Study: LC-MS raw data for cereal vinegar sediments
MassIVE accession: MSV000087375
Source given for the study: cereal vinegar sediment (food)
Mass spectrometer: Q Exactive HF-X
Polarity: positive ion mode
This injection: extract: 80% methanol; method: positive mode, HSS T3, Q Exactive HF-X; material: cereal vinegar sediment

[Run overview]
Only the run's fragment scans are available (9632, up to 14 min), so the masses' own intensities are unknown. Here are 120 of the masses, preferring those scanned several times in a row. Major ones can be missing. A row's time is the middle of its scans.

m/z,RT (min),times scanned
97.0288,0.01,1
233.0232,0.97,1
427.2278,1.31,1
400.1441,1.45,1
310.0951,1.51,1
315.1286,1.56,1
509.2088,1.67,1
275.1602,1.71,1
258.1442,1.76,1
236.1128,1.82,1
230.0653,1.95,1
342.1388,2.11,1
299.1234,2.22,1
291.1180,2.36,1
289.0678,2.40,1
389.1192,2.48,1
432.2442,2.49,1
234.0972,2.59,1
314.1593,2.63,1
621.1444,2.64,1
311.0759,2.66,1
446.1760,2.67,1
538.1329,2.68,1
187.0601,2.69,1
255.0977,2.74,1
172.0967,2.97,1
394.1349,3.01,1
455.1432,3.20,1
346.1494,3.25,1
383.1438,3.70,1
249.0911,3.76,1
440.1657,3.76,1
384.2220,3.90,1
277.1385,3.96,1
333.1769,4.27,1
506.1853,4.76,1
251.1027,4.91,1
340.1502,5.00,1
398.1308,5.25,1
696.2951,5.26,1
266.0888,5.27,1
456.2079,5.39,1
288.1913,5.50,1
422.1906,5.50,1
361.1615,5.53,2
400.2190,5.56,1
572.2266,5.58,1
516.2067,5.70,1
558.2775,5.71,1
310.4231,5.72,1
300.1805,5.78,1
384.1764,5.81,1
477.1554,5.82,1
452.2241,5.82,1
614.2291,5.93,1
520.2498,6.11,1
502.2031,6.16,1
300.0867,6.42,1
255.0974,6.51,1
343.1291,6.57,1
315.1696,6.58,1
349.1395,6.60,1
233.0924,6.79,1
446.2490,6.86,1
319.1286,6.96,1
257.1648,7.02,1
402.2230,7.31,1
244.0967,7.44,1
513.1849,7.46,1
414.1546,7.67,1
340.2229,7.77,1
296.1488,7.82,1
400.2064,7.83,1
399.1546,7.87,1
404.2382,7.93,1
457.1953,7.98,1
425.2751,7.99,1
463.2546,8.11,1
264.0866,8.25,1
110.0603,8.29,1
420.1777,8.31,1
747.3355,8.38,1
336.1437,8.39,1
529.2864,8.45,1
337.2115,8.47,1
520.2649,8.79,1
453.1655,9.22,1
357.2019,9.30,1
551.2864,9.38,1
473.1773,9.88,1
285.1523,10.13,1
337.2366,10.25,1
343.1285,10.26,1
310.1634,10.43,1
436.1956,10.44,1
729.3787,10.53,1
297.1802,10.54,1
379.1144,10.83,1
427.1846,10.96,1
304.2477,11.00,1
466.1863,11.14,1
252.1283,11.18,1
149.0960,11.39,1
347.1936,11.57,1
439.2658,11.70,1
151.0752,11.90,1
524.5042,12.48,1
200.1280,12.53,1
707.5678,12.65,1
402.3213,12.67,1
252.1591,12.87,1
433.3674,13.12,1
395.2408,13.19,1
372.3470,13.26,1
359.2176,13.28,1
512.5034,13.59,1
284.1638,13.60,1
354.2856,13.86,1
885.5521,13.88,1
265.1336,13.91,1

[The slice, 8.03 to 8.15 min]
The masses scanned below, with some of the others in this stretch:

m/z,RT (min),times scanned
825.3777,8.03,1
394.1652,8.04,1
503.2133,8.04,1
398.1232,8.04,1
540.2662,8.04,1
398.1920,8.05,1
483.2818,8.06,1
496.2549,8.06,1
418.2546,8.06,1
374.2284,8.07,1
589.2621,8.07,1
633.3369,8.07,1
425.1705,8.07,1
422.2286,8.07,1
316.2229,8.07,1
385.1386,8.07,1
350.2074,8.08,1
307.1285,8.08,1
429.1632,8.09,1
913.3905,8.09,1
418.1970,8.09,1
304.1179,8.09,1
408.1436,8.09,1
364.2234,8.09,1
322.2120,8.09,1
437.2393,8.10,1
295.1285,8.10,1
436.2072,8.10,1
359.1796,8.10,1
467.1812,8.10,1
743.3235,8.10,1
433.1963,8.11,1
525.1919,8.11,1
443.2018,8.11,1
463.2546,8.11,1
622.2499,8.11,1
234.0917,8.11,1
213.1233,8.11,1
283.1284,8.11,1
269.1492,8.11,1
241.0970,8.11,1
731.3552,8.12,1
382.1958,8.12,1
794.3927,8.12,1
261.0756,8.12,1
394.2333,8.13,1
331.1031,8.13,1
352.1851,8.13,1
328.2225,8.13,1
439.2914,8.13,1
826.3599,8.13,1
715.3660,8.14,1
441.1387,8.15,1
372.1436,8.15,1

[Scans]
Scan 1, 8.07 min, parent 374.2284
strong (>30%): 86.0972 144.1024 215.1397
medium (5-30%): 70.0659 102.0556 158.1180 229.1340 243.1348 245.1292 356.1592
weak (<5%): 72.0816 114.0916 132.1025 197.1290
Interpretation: Likely formula C17H31N3O6 ([M+H]+, ion C17H32N3O6+). Estimated probability 1.00.
Peak formulas, by exact mass:
245.1292 C14H17N2O2+
243.1348 C11H19N2O4+ loss of C6H13NO2
229.1340 C14H17N2O+
215.1397 C10H19N2O3+ loss of C7H13NO3
197.1290 C10H17N2O2+ loss of C7H15NO4
158.1180 C8H16NO2+
144.1024 C7H14NO2+
132.1025 C6H14NO2+
114.0916 C6H12NO+
102.0556 C4H8NO2+
86.0972 C5H12N+
72.0816 C4H10N+
70.0659 C4H8N+

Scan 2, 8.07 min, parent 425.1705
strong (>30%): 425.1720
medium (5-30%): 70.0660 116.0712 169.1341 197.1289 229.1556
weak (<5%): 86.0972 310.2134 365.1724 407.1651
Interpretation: Ion formula probably C23H25N2O6+. This ion alone may not settle the call. Estimated probability 0.56.
Peak formulas, by exact mass:
425.1720 C23H25N2O6+ precursor
197.1289 C10H17N2O2+
169.1341 C9H17N2O+
116.0712 C5H10NO2+
86.0972 C5H12N+
70.0660 C4H8N+

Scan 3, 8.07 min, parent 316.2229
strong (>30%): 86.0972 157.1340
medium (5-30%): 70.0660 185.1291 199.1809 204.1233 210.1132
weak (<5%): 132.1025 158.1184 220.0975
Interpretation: Likely formula C15H29N3O4 ([M+H]+, ion C15H30N3O4+). Estimated probability 0.96.
Peak formulas, by exact mass:
204.1233 C9H18NO4+ loss of C6H12N2
199.1809 C11H23N2O+ loss of C4H7NO3
185.1291 C9H17N2O2+ loss of C6H13NO2
158.1184 C8H16NO2+ loss of C7H14N2O2
157.1340 C8H17N2O+ loss of C7H13NO3
132.1025 C6H14NO2+ loss of C9H16N2O2
86.0972 C5H12N+
70.0660 C4H8N+
Structure candidates for C15H29N3O4 [M+H]+, most likely first:
Ala-Ile-Ile, CCC(C)C(NC(=O)C(NC(=O)C(C)N)C(C)CC)C(=O)O (8%)
Ala-Ile-Leu, CCC(C)C(NC(=O)C(C)N)C(=O)NC(CC(C)C)C(=O)O (6%)
Ala-Leu-Ile, CCC(C)C(NC(=O)C(CC(C)C)NC(=O)C(C)N)C(=O)O (5%)
Ala-Leu-Leu, CC(C)CC(NC(=O)C(CC(C)C)NC(=O)C(C)N)C(=O)O (3%)
something else (78%)

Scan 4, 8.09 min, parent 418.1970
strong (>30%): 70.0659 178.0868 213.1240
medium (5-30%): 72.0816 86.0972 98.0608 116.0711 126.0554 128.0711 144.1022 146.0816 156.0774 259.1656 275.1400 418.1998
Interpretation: Likely formula C21H27N3O6 ([M+H]+, ion C21H28N3O6+). Estimated probability 1.00.
Peak formulas, by exact mass:
418.1998 C21H28N3O6+ precursor
275.1400 C15H19N2O3+ loss of C6H9NO3
259.1656 C12H23N2O4+ loss of C9H5NO2
213.1240 C10H17N2O3+
178.0868 C10H12NO2+
156.0774 C6H10N3O2+
146.0816 C6H12NO3+
144.1022 C7H14NO2+
128.0711 C6H10NO2+
126.0554 C6H8NO2+
116.0711 C5H10NO2+
98.0608 C5H8NO+
86.0972 C5H12N+
72.0816 C4H10N+
70.0659 C4H8N+

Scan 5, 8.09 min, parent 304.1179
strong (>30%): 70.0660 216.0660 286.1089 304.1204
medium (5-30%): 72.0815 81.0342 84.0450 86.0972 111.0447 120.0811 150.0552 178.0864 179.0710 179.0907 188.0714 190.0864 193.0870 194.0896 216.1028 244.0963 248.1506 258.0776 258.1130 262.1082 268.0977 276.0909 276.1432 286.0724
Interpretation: Ion formula C16H18NO5+; adduct and structure open. Estimated probability 0.98.
Peak formulas, by exact mass:
304.1204 C16H18NO5+ precursor
286.1089 C16H16NO4+ loss of H2O
268.0977 C16H14NO3+ loss of 2 H2O
262.1082 C14H16NO4+ loss of C2H2O
258.1130 C15H16NO3+ loss of CH2O2
258.0776 C14H12NO4+ loss of C2H6O
216.1028 C13H14NO2+ loss of C3H4O3
216.0660 C12H10NO3+ loss of C4H8O2
193.0870 C11H13O3+ loss of C5H5NO2
190.0864 C11H12NO2+ loss of C5H6O3
188.0714 C11H10NO2+ loss of C5H8O3
179.0710 C10H11O3+ loss of C6H7NO2
178.0864 C10H12NO2+ loss of C6H6O3
150.0552 C8H8NO2+ loss of C8H10O3
120.0811 C8H10N+ loss of C8H8O5
111.0447 C6H7O2+ loss of C10H11NO3
86.0972 C5H12N+
84.0450 C4H6NO+
81.0342 C5H5O+
72.0815 C4H10N+
70.0660 C4H8N+

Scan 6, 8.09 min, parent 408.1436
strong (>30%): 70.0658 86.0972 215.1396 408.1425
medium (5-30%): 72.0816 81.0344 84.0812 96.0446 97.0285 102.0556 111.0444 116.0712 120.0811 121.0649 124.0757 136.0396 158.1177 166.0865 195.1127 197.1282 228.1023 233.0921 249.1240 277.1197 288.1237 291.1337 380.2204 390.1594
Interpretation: Fragments with one fitting formula: 121.0649 C8H9O+, 120.0811 C8H10N+, 116.0712 C5H10NO2+, 111.0444 C6H7O2+, 102.0556 C4H8NO2+, 97.0285 C5H5O2+, 96.0446 C5H6NO+, 86.0972 C5H12N+, 84.0812 C5H10N+, 72.0816 C4H10N+, 70.0658 C4H8N+. Often a marker: 120.0811 (phenylalanine immonium), 86.0972 (leucine or isoleucine immonium), 70.0658 (proline immonium); isomers are possible. Formula: undetermined. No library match.

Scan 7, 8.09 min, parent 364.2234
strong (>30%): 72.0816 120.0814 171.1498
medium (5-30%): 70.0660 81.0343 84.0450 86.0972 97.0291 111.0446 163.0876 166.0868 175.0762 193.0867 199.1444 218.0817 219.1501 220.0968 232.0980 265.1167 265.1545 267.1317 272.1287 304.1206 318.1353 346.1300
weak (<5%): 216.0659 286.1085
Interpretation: Likely formula C19H29N3O4 ([M+H]+, ion C19H30N3O4+). Estimated probability 0.93. Class: Polypeptides.
Peak formulas, by exact mass:
272.1287 C16H18NO3+
232.0980 C13H14NO3+ loss of C6H16N2O
219.1501 C13H19N2O+ loss of C6H11NO3
218.0817 C12H12NO3+ loss of C7H18N2O
199.1444 C10H19N2O2+ loss of C9H11NO2
193.0867 C11H13O3+ loss of C8H17N3O
175.0762 C11H11O2+ loss of C8H19N3O2
171.1498 C9H19N2O+ loss of C10H11NO3
166.0868 C9H12NO2+ loss of C10H18N2O2
163.0876 C9H11N2O+
120.0814 C8H10N+
111.0446 C6H7O2+
97.0291 C5H5O2+
86.0972 C5H12N+
84.0450 C4H6NO+
81.0343 C5H5O+
72.0816 C4H10N+
70.0660 C4H8N+
Structure candidates for C19H29N3O4 [M+H]+, most likely first:
Val-Val-Phe, CC(C)C(N)C(=O)NC(C(=O)NC(Cc1ccccc1)C(=O)O)C(C)C (48%)
Val-Phe-Val, CC(C)C(N)C(=O)NC(Cc1ccccc1)C(=O)NC(C(=O)O)C(C)C (3%)
something else (49%)

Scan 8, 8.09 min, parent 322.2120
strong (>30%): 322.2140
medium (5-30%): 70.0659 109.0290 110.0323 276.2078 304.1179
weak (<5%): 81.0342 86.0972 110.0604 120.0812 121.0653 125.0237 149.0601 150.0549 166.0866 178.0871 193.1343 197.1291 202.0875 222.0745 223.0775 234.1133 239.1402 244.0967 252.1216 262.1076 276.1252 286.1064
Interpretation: Mass differences fit CH2O2 to 276.2078. Fragments with one fitting formula: 125.0237 C6H5O3+, 121.0653 C8H9O+, 120.0812 C8H10N+, 110.0604 C6H8NO+, 109.0290 C6H5O2+, 86.0972 C5H12N+, 81.0342 C5H5O+, 70.0659 C4H8N+. Often a marker: 120.0812 (phenylalanine immonium), 86.0972 (leucine or isoleucine immonium), 70.0659 (proline immonium); isomers are possible. Formula: undetermined. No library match.

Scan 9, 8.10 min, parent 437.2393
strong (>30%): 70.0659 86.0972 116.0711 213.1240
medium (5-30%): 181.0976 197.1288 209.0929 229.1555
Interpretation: Likely formula C21H32N4O6 ([M+H]+, ion C21H33N4O6+). Estimated probability 0.99.
Peak formulas, by exact mass:
229.1555 C11H21N2O3+
213.1240 C10H17N2O3+
209.0929 C10H13N2O3+
197.1288 C10H17N2O2+
181.0976 C9H13N2O2+
116.0711 C5H10NO2+
86.0972 C5H12N+
70.0659 C4H8N+

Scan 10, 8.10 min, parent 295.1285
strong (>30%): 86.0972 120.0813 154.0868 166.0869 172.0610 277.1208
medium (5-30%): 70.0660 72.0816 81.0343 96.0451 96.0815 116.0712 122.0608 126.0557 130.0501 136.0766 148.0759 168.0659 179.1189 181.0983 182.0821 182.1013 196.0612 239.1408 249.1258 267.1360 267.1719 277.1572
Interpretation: Likely formula C14H18N2O5 ([M+H]+, ion C14H19N2O5+). Estimated probability 0.94.
Peak formulas, by exact mass:
267.1360 C13H19N2O4+ loss of CO
239.1408 C12H19N2O3+ loss of C2O2
196.0612 C9H10NO4+ loss of C5H9NO
182.0821 C9H12NO3+ loss of C5H7NO2
181.0983 C9H13N2O2+ loss of C5H6O3
179.1189 C10H15N2O+ loss of C4H4O4
172.0610 C7H10NO4+ loss of C7H9NO
168.0659 C8H10NO3+ loss of C6H9NO2
166.0869 C9H12NO2+ loss of C5H7NO3
154.0868 C8H12NO2+ loss of C6H7NO3
148.0759 C9H10NO+ loss of C5H9NO4
136.0766 C8H10NO+ loss of C6H9NO4
130.0501 C5H8NO3+ loss of C9H11NO2
126.0557 C6H8NO2+ loss of C8H11NO3
122.0608 C7H8NO+ loss of C7H11NO4
120.0813 C8H10N+ loss of C6H9NO5
116.0712 C5H10NO2+ loss of C9H9NO3
96.0815 C6H10N+ loss of C8H9NO5
96.0451 C5H6NO+ loss of C9H13NO4
86.0972 C5H12N+
81.0343 C5H5O+
72.0816 C4H10N+
70.0660 C4H8N+

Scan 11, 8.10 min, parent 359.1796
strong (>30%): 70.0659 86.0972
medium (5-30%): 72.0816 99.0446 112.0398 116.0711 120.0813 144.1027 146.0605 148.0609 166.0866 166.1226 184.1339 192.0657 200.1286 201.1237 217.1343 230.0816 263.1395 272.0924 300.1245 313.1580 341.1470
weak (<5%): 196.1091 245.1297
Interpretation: Fragments with one fitting formula: 148.0609 C5H10NO4+, 144.1027 C7H14NO2+, 120.0813 C8H10N+, 116.0711 C5H10NO2+, 112.0398 C5H6NO2+, 99.0446 C5H7O2+, 86.0972 C5H12N+, 72.0816 C4H10N+, 70.0659 C4H8N+. Often a marker: 86.0972 (leucine or isoleucine immonium), 70.0659 (proline immonium); isomers are possible. Formula: undetermined. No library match.

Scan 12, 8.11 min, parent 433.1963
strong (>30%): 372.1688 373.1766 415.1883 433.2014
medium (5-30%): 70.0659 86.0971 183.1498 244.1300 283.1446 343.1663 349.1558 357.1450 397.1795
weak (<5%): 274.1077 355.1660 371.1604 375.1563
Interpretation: Ion formula probably C22H29N2O7+. Estimated probability 0.84.
Peak formulas, by exact mass:
433.2014 C22H29N2O7+ precursor
415.1883 C22H27N2O6+ loss of H2O
375.1563 C19H23N2O6+ loss of C3H6O
373.1766 C20H25N2O5+ loss of C2H4O2
372.1688 C20H24N2O5+•
357.1450 C19H21N2O5+ loss of C3H8O2
355.1660 C20H23N2O4+ loss of C2H6O3
349.1558 C21H21N2O3+
343.1663 C19H23N2O4+ loss of C3H6O3
283.1446 C17H19N2O2+ loss of C5H10O5
274.1077 C15H16NO4+ loss of C7H13NO3
183.1498 C10H19N2O+
86.0971 C5H12N+
70.0659 C4H8N+

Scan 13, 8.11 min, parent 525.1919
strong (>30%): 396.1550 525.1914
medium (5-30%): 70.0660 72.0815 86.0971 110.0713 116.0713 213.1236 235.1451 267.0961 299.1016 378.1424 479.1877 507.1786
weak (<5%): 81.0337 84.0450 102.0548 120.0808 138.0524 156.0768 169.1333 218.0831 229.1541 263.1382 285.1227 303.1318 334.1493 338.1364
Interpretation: Fragments with one fitting formula: 116.0713 C5H10NO2+, 110.0713 C5H8N3+, 86.0971 C5H12N+, 84.0450 C4H6NO+, 81.0337 C5H5O+, 72.0815 C4H10N+, 70.0660 C4H8N+. Often a marker: 86.0971 (leucine or isoleucine immonium), 70.0660 (proline immonium); isomers are possible. Tentative formulas, best first: C23H23F2N10O3+, score 0.33; C24H27FN8O3P+, score 0.33; C25H27ClFN8O2+, score 0.33. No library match.

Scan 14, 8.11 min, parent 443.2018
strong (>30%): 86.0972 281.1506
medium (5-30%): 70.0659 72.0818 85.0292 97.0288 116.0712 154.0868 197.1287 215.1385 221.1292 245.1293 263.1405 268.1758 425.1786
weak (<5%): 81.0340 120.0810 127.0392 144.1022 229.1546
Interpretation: Ion formula probably C20H31N2O9+. Estimated probability 0.56.
Peak formulas, by exact mass:
281.1506 C14H21N2O4+ loss of C6H10O5
268.1758 C11H26NO6+ loss of C9H5NO3
263.1405 C14H19N2O3+ loss of C6H12O6
245.1293 C14H17N2O2+ loss of C6H14O7
221.1292 C12H17N2O2+
197.1287 C10H17N2O2+
154.0868 C8H12NO2+
144.1022 C7H14NO2+
127.0392 C6H7O3+
120.0810 C8H10N+
116.0712 C5H10NO2+
97.0288 C5H5O2+
86.0972 C5H12N+
85.0292 C4H5O2+
81.0340 C5H5O+
72.0818 C4H10N+
70.0659 C4H8N+

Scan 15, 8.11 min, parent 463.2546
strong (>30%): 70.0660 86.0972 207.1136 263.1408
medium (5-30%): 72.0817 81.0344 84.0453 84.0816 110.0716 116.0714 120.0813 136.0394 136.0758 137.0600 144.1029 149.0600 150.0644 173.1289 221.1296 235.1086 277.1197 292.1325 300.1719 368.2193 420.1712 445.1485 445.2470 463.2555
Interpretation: Ion formula probably C23H35N4O6+. A better scan would help confirm this. Estimated probability 0.75.
Peak formulas, by exact mass:
463.2555 C23H35N4O6+ precursor
445.2470 C23H33N4O5+ loss of H2O
368.2193 C18H30N3O5+ loss of C5H5NO
300.1719 C17H22N3O2+ loss of C6H13NO4
277.1197 C14H17N2O4+ loss of C9H18N2O2
263.1408 C14H19N2O3+
235.1086 C12H15N2O3+
221.1296 C12H17N2O2+
207.1136 C11H15N2O2+
173.1289 C8H17N2O2+
149.0600 C9H9O2+
144.1029 C7H14NO2+
137.0600 C8H9O2+
136.0758 C8H10NO+
136.0394 C7H6NO2+
120.0813 C8H10N+
116.0714 C5H10NO2+
110.0716 C5H8N3+
86.0972 C5H12N+
84.0816 C5H10N+
84.0453 C4H6NO+
81.0344 C5H5O+
72.0817 C4H10N+
70.0660 C4H8N+

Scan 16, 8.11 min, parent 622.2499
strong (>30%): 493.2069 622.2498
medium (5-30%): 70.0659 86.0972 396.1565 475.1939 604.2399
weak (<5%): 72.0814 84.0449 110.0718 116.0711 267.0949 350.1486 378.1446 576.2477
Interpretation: Likely formula C29H37N5O9 ([M+Na]+, ion C29H37N5NaO9+). This ion alone may not settle the call. Estimated probability 0.75.
Peak formulas, by exact mass:
622.2498 C29H37N5NaO9+ precursor
604.2399 C29H35N5NaO8+ loss of H2O
493.2069 C24H30N4NaO6+ loss of C5H7NO3
396.1565 C21H22N3O5+
378.1446 C19H21N3NaO4+
267.0949 C7H15N4O7+
116.0711 C5H10NO2+
110.0718 C5H8N3+
86.0972 C5H12N+
84.0449 C4H6NO+
72.0814 C4H10N+
70.0659 C4H8N+

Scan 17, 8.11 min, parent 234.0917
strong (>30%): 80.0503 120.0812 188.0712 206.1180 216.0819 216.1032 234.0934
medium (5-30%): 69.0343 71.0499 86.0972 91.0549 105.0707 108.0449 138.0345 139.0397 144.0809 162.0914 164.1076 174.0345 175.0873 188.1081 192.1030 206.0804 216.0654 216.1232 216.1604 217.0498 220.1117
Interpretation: Mass differences fit H2O to 216.0819. Fragments with one fitting formula: 105.0707 C8H9+, 86.0972 C5H12N+, 80.0503 C5H6N+, 71.0499 C4H7O+, 69.0343 C4H5O+. Formula: undetermined. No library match.

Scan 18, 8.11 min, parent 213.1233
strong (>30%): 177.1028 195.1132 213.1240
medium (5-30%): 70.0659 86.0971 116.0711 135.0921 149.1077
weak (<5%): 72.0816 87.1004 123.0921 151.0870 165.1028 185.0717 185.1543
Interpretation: Ion formula C10H17N2O3+; adduct and structure open. Estimated probability 1.00. Class: Diazines. May be an in-source fragment.
Peak formulas, by exact mass:
213.1240 C10H17N2O3+ precursor
195.1132 C10H15N2O2+ loss of H2O
177.1028 C10H13N2O+ loss of 2 H2O
165.1028 C9H13N2O+ loss of CH4O2
151.0870 C8H11N2O+ loss of C2H6O2
149.1077 C9H13N2+ loss of CH2O2 + H2O
135.0921 C8H11N2+ loss of C2H6O3
123.0921 C7H11N2+ loss of C3H6O3
116.0711 C5H10NO2+ loss of C5H7NO
86.0971 C5H12N+ loss of C5H5NO3
72.0816 C4H10N+ loss of C6H7NO3
70.0659 C4H8N+ loss of C6H9NO3

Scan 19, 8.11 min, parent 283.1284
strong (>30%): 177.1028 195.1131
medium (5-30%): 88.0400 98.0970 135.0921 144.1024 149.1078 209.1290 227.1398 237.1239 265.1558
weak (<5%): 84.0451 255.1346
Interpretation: Ion formula C13H19N2O5+; adduct and structure open. Estimated probability 0.99.
Peak formulas, by exact mass:
255.1346 C12H19N2O4+ loss of CO
237.1239 C12H17N2O3+ loss of CH2O2
227.1398 C11H19N2O3+ loss of C2O2
209.1290 C11H17N2O2+ loss of C2H2O3
195.1131 C10H15N2O2+ loss of C3H4O3
177.1028 C10H13N2O+ loss of C3H6O4
149.1078 C9H13N2+ loss of C4H6O5
144.1024 C7H14NO2+ loss of C6H5NO3
135.0921 C8H11N2+ loss of C5H8O5
98.0970 C6H12N+ loss of C7H7NO5
88.0400 C3H6NO2+ loss of C10H13NO3
84.0451 C4H6NO+ loss of C9H13NO4

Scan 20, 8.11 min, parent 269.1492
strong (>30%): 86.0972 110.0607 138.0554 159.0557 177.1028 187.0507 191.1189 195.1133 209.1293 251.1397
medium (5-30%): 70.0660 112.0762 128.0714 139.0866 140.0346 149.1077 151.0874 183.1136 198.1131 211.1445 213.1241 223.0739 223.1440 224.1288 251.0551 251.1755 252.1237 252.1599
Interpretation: Ion formula C13H21N2O4+; adduct and structure open. Estimated probability 0.99.
Peak formulas, by exact mass:
252.1237 C13H18NO4+ loss of NH3
251.1397 C13H19N2O3+ loss of H2O
224.1288 C12H18NO3+ loss of CH3NO
213.1241 C10H17N2O3+ loss of C3H4O
211.1445 C11H19N2O2+ loss of C2H2O2
209.1293 C11H17N2O2+ loss of C2H4O2
198.1131 C10H16NO3+ loss of C3H5NO
195.1133 C10H15N2O2+ loss of C3H6O2
191.1189 C11H15N2O+ loss of C2H6O3
183.1136 C9H15N2O2+ loss of C4H6O2
177.1028 C10H13N2O+ loss of C3H8O3
151.0874 C8H11N2O+ loss of C5H10O3
149.1077 C9H13N2+ loss of C4H8O4
140.0346 C6H6NO3+ loss of C7H15NO
139.0866 C7H11N2O+ loss of C6H10O3
138.0554 C7H8NO2+ loss of C6H13NO2
128.0714 C6H10NO2+ loss of C7H11NO2
112.0762 C6H10NO+ loss of C7H11NO3
110.0607 C6H8NO+ loss of C7H13NO3
86.0972 C5H12N+ loss of C8H9NO4
70.0660 C4H8N+ loss of C9H13NO4

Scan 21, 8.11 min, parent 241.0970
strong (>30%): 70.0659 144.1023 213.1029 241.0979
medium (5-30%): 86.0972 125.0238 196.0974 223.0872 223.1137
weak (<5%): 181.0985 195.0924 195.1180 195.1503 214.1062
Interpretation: Ion formula probably C14H13N2O2+. Estimated probability 0.84.
Peak formulas, by exact mass:
241.0979 C14H13N2O2+ precursor
223.0872 C14H11N2O+ loss of H2O
213.1029 C13H13N2O+ loss of CO
195.0924 C13H11N2+ loss of CH2O2
70.0659 C4H8N+ loss of C10H5NO2

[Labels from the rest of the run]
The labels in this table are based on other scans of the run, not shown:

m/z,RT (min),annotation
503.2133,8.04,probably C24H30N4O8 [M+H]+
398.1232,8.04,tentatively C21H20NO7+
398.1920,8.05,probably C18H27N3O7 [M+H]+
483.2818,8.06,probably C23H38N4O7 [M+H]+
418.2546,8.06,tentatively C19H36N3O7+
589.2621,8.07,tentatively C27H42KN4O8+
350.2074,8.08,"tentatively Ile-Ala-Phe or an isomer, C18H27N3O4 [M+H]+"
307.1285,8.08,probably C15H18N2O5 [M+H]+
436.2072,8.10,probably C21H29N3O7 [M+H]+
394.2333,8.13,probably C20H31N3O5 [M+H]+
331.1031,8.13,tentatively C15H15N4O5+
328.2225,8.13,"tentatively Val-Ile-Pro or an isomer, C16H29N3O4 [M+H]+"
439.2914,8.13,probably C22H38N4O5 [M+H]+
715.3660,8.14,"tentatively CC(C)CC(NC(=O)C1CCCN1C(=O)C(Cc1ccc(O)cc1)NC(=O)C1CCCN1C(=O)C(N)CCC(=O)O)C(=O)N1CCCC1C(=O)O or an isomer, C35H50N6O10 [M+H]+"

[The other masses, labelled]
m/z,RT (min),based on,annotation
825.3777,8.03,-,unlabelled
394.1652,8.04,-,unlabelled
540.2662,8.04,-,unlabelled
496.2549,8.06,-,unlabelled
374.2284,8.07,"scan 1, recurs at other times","probably C17H31N3O6 [M+H]+ (perhaps background, or a peak's tail)"
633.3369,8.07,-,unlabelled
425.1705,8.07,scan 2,tentatively C23H25N2O6+
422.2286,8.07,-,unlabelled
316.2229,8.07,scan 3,probably C15H29N3O4 [M+H]+
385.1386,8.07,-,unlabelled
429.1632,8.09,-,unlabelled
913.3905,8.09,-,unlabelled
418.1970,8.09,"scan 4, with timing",probably [M+H-H2O]+ of the molecule that gives 436.2072 (C21H29N3O7)
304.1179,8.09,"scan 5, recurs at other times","C16H18NO5+ (perhaps background, or a peak's tail)"
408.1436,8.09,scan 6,unlabelled
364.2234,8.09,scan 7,probably C19H29N3O4 [M+H]+
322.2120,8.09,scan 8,unlabelled
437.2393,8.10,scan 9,probably C21H32N4O6 [M+H]+
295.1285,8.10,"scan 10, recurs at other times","probably C14H18N2O5 [M+H]+ (perhaps background, or a peak's tail)"
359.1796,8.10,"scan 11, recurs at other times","unlabelled (perhaps background, or a peak's tail)"
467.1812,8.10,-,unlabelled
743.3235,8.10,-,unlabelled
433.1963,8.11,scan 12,tentatively C22H29N2O7+
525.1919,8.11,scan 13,unlabelled
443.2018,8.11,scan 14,tentatively C20H31N2O9+
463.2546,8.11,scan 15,tentatively C23H35N4O6+
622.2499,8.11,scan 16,probably C29H37N5O9 [M+Na]+
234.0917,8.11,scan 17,unlabelled
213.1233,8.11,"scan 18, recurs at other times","C10H17N2O3+ (perhaps background, or a peak's tail)"
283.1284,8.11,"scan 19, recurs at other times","C13H19N2O5+ (perhaps background, or a peak's tail)"
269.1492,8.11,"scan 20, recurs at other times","C13H21N2O4+ (perhaps background, or a peak's tail)"
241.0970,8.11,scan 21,tentatively C14H13N2O2+
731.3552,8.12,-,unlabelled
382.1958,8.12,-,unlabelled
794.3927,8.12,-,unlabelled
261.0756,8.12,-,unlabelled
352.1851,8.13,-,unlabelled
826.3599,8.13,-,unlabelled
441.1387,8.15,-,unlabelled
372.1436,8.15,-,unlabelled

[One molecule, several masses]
- At 8.10 min, 2 masses probably come from one molecule, C21H29N3O7: 436.2072 [M+H]+ and 418.1970 [M+H-H2O]+.